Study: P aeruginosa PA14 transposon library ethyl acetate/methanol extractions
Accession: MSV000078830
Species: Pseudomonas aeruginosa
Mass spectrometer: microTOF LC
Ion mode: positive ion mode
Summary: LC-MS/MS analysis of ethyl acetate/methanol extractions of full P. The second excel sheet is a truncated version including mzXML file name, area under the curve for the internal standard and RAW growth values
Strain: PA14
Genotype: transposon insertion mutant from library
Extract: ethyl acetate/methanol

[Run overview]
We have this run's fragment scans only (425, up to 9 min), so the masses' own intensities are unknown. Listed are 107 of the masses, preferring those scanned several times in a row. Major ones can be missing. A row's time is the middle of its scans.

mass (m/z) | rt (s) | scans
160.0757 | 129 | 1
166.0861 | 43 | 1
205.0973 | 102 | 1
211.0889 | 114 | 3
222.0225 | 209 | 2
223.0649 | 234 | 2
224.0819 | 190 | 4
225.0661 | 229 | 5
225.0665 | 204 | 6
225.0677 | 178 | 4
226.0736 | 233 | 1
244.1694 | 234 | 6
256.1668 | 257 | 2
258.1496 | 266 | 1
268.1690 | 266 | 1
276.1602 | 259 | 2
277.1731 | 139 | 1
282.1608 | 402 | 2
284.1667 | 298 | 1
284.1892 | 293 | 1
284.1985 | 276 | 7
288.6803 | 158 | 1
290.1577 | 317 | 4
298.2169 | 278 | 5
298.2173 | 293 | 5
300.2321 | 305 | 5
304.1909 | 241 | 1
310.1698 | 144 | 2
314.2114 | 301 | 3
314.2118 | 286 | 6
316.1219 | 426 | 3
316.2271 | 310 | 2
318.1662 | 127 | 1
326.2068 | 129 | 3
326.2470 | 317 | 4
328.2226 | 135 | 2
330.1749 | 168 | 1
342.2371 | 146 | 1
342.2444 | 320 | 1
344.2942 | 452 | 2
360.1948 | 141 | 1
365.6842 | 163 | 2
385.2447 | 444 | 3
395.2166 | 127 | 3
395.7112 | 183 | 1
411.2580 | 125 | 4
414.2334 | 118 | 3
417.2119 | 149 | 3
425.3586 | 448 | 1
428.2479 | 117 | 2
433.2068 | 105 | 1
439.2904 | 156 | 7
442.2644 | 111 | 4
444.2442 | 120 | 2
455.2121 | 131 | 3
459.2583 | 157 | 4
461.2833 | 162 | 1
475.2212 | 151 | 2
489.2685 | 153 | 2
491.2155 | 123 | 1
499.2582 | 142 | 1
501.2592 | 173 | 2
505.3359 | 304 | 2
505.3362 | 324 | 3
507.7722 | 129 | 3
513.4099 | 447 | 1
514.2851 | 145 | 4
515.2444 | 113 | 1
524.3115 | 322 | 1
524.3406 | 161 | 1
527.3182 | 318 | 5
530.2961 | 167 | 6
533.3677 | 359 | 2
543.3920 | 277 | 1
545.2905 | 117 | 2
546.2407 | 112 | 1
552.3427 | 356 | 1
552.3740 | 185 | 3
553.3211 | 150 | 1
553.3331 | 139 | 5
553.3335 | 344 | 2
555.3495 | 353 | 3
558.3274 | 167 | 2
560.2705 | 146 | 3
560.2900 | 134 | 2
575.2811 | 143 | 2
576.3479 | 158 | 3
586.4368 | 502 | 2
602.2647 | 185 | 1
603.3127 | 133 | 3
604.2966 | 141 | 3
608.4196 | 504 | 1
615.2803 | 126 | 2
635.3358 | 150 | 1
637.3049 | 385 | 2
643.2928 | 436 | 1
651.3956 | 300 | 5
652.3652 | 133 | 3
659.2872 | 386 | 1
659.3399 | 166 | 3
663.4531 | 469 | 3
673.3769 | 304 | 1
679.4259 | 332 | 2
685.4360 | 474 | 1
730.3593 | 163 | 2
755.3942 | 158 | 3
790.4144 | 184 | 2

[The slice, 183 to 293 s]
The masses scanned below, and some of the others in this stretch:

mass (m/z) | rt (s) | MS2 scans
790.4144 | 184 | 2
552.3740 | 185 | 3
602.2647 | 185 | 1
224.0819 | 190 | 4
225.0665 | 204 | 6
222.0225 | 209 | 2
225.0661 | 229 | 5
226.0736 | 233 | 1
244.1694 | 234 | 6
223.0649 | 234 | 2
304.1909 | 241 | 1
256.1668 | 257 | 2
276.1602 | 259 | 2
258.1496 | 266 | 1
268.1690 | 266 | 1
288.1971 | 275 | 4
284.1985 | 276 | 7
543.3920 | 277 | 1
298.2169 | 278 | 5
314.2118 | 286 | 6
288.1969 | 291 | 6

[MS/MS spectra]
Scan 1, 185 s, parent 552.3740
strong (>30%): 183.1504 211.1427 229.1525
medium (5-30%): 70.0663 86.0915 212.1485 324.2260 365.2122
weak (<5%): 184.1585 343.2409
Likely formula C28H49N5O6 ([M+H]+, ion C28H50N5O6+).
Structure candidates for C28H49N5O6 [M+H]+, most likely first: CC(C)CC(N)C(=O)N1CCCC1C(=O)NC(CC(C)C)C(=O)N1CCCC1C(=O)NC(CC(C)C)C(=O)O: 33%; CCC(C)C(N)C(=O)N1CCCC1C(=O)NC(C(=O)N1CCCC1C(=O)NC(C(=O)O)C(C)CC)C(C)CC (in silico): 10%; not listed: 57%
Peaks: 229.1525: C11H21N2O3+; 183.1504: C10H19N2O+; 70.0663: C4H8N+

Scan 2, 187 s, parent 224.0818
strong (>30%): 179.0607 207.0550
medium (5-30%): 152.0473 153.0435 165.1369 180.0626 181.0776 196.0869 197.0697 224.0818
[M+H]+ of C13H9N3O: phenazine-1-carboxamide, NC(=O)c1cccc2nc3ccccc3nc12.
Structure candidates for C13H9N3O [M+H]+, most likely first: phenazine-1-carboxamide, NC(=O)c1cccc2nc3ccccc3nc12: 93%; not listed: 7%
Peaks: 224.0818: C13H10N3O+ (precursor); 207.0550: C13H7N2O+ (NH3 lost); 197.0697: C12H9N2O+ (HCN lost); 196.0869: C12H10N3+ (CO lost); 181.0776: C12H9N2+ (HNCO lost); 179.0607: C12H7N2+ (CH3NO lost)

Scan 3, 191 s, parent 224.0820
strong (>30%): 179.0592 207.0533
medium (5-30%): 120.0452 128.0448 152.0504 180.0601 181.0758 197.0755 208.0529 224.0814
[M+H]+ of C13H9N3O: phenazine-1-carboxamide, NC(=O)c1cccc2nc3ccccc3nc12.
Structure candidates for C13H9N3O [M+H]+, most likely first: phenazine-1-carboxamide, NC(=O)c1cccc2nc3ccccc3nc12: 92%; not listed: 8%
Peaks: 224.0814: C13H10N3O+ (precursor); 207.0533: C13H7N2O+ (NH3 lost); 181.0758: C12H9N2+ (HNCO lost); 179.0592: C12H7N2+ (CH3NO lost); 152.0504: C11H6N+ (C2H4N2O lost); 120.0452: C7H6NO+

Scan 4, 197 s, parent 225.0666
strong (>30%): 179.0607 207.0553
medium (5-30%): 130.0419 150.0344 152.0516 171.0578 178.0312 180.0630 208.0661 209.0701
[M+H]+ of C13H8N2O2: phenazine-1-carboxylic acid, O=C(O)c1cccc2nc3ccccc3nc12.
Structure candidates for C13H8N2O2 [M+H]+, most likely first: phenazine-1-carboxylic acid, O=C(O)c1cccc2nc3ccccc3nc12: 92%; not listed: 8%
Peaks: 207.0553: C13H7N2O+ (H2O lost); 179.0607: C12H7N2+ (CH2O2 lost)

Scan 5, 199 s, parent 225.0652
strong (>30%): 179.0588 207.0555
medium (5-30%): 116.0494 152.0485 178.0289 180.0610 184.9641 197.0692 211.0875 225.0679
[M+H]+ of C13H8N2O2: phenazine-1-carboxylic acid, O=C(O)c1cccc2nc3ccccc3nc12.
Structure candidates for C13H8N2O2 [M+H]+, most likely first: phenazine-1-carboxylic acid, O=C(O)c1cccc2nc3ccccc3nc12: 93%; not listed: 7%
Peaks: 225.0679: C13H9N2O2+ (precursor); 207.0555: C13H7N2O+ (H2O lost); 197.0692: C12H9N2O+ (CO lost); 179.0588: C12H7N2+ (CH2O2 lost); 152.0485: C11H6N+ (C2H3NO2 lost); 116.0494: C8H6N+

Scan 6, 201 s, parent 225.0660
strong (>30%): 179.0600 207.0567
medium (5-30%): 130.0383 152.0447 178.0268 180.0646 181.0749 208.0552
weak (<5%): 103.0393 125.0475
[M+H]+ of C13H8N2O2: phenazine-1-carboxylic acid, O=C(O)c1cccc2nc3ccccc3nc12.
Structure candidates for C13H8N2O2 [M+H]+, most likely first: phenazine-1-carboxylic acid, O=C(O)c1cccc2nc3ccccc3nc12: 92%; not listed: 8%
Peaks: 207.0567: C13H7N2O+ (H2O lost); 181.0749: C12H9N2+ (CO2 lost); 179.0600: C12H7N2+ (CH2O2 lost)

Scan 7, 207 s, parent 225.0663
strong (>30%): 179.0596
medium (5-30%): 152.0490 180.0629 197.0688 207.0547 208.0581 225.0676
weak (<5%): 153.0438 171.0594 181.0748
[M+H]+ of C13H8N2O2: phenazine-1-carboxylic acid, O=C(O)c1cccc2nc3ccccc3nc12.
Structure candidates for C13H8N2O2 [M+H]+, most likely first: phenazine-1-carboxylic acid, O=C(O)c1cccc2nc3ccccc3nc12: 94%; not listed: 6%
Peaks: 225.0676: C13H9N2O2+ (precursor); 207.0547: C13H7N2O+ (H2O lost); 197.0688: C12H9N2O+ (CO lost); 181.0748: C12H9N2+ (CO2 lost); 179.0596: C12H7N2+ (CH2O2 lost); 152.0490: C11H6N+ (C2H3NO2 lost)

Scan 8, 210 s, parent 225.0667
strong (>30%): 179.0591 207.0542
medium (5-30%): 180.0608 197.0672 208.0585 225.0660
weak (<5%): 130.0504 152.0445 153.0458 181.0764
[M+H]+ of C13H8N2O2: phenazine-1-carboxylic acid, O=C(O)c1cccc2nc3ccccc3nc12.
Structure candidates for C13H8N2O2 [M+H]+, most likely first: phenazine-1-carboxylic acid, O=C(O)c1cccc2nc3ccccc3nc12: 96%; not listed: 4%
Peaks: 225.0660: C13H9N2O2+ (precursor); 207.0542: C13H7N2O+ (H2O lost); 179.0591: C12H7N2+ (CH2O2 lost)

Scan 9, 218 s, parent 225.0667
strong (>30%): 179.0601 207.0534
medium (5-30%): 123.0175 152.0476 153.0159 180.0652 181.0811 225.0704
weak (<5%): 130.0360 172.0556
[M+H]+ of C13H8N2O2: phenazine-1-carboxylic acid, O=C(O)c1cccc2nc3ccccc3nc12.
Structure candidates for C13H8N2O2 [M+H]+, most likely first: phenazine-1-carboxylic acid, O=C(O)c1cccc2nc3ccccc3nc12: 93%; not listed: 7%
Peaks: 207.0534: C13H7N2O+ (H2O lost); 179.0601: C12H7N2+ (CH2O2 lost); 152.0476: C11H6N+ (C2H3NO2 lost); 123.0175: C5H3N2O2+

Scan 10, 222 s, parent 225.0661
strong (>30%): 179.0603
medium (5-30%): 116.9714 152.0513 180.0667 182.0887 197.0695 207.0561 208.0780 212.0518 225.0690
[M+H]+ of C13H8N2O2: phenazine-1-carboxylic acid, O=C(O)c1cccc2nc3ccccc3nc12. Class: Diazanaphthalenes.
Structure candidates for C13H8N2O2 [M+H]+, most likely first: phenazine-1-carboxylic acid, O=C(O)c1cccc2nc3ccccc3nc12: 92%; not listed: 8%
Peaks: 207.0561: C13H7N2O+ (H2O lost); 197.0695: C12H9N2O+ (CO lost); 179.0603: C12H7N2+ (CH2O2 lost); 152.0513: C11H6N+ (C2H3NO2 lost)

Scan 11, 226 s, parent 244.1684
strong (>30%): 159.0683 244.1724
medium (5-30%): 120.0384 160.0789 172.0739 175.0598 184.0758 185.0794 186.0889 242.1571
[M+H]+ of C16H21NO: HHQ, CCCCCCCc1cc(=O)c2ccccc2[nH]1.
Structure candidates for C16H21NO [M+H]+, most likely first: HHQ, CCCCCCCc1cc(=O)c2ccccc2[nH]1: 90%; not listed: 10%
Peaks: 244.1724: C16H22NO+ (precursor); 172.0739: C11H10NO+ from *CCc1cc(=O)c2ccccc2[nH]1

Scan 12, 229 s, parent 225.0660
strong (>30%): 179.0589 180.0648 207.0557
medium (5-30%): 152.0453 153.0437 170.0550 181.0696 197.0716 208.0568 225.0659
[M+H]+ of C13H8N2O2: phenazine-1-carboxylic acid, O=C(O)c1cccc2nc3ccccc3nc12.
Structure candidates for C13H8N2O2 [M+H]+, most likely first: phenazine-1-carboxylic acid, O=C(O)c1cccc2nc3ccccc3nc12: 93%; not listed: 7%
Peaks: 225.0659: C13H9N2O2+ (precursor); 207.0557: C13H7N2O+ (H2O lost); 197.0716: C12H9N2O+ (CO lost); 179.0589: C12H7N2+ (CH2O2 lost)

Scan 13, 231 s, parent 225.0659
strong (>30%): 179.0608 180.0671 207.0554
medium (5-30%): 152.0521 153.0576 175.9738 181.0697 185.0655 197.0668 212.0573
[M+H]+ of C13H8N2O2: phenazine-1-carboxylic acid, O=C(O)c1cccc2nc3ccccc3nc12.
Structure candidates for C13H8N2O2 [M+H]+, most likely first: phenazine-1-carboxylic acid, O=C(O)c1cccc2nc3ccccc3nc12: 93%; not listed: 7%
Peaks: 207.0554: C13H7N2O+ (H2O lost); 179.0608: C12H7N2+ (CH2O2 lost)

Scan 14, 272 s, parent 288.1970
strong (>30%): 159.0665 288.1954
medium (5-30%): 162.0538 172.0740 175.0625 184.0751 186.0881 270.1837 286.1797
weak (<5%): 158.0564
Composition C18H26NO2+; not identified further.
Peaks: 288.1954: C18H26NO2+ (precursor); 270.1837: C18H24NO+ (H2O lost); 172.0740: C11H10NO+; 162.0538: C9H8NO2+

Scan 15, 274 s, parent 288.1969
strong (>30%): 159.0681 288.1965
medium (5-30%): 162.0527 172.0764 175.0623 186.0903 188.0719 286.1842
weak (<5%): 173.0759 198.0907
Composition C18H26NO2+; not identified further.
Peaks: 288.1965: C18H26NO2+ (precursor); 188.0719: C11H10NO2+; 186.0903: C12H12NO+; 172.0764: C11H10NO+

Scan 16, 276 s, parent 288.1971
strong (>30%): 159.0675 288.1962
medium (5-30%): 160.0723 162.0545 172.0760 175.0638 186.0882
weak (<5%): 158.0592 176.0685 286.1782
Composition C18H26NO2+; not identified further. Class: Quinolines and derivatives.
Peaks: 288.1962: C18H26NO2+ (precursor); 172.0760: C11H10NO+; 162.0545: C9H8NO2+; 158.0592: C10H8NO+

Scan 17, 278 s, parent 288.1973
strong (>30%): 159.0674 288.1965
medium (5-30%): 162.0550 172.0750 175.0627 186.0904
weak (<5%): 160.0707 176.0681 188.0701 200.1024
Composition C18H26NO2+; not identified further. Class: Quinolines and derivatives.
Peaks: 288.1965: C18H26NO2+ (precursor); 188.0701: C11H10NO2+; 186.0904: C12H12NO+; 172.0750: C11H10NO+; 162.0550: C9H8NO2+

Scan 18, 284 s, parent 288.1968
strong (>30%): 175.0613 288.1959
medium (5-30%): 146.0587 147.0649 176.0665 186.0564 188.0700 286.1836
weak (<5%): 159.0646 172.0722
Composition C18H26NO2+; not identified further.
Peaks: 288.1959: C18H26NO2+ (precursor); 188.0700: C11H10NO2+; 146.0587: C9H8NO+

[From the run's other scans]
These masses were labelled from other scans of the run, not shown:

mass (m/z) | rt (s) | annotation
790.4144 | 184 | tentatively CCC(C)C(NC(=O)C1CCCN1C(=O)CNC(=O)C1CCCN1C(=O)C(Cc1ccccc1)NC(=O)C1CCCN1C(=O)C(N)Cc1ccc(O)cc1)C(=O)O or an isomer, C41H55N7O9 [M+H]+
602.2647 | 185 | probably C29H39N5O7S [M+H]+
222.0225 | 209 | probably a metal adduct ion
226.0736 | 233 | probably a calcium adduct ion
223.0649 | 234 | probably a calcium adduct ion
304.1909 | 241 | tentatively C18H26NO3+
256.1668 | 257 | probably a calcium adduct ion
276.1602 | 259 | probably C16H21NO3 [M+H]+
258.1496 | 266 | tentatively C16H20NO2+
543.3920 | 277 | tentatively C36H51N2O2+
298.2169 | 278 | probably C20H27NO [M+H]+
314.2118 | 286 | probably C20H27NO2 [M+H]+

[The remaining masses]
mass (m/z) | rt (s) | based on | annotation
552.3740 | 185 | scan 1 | probably C28H49N5O6 [M+H]+
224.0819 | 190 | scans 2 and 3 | phenazine-1-carboxamide, C13H9N3O [M+H]+
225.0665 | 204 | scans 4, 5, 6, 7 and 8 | phenazine-1-carboxylic acid, C13H8N2O2 [M+H]+
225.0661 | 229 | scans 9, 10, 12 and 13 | phenazine-1-carboxylic acid, C13H8N2O2 [M+H]+
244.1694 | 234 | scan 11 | HHQ, C16H21NO [M+H]+
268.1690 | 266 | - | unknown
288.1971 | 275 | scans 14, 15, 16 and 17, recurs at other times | C18H26NO2+ (perhaps background, or a peak's tail)
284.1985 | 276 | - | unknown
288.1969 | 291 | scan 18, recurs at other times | C18H26NO2+ (perhaps background, or a peak's tail)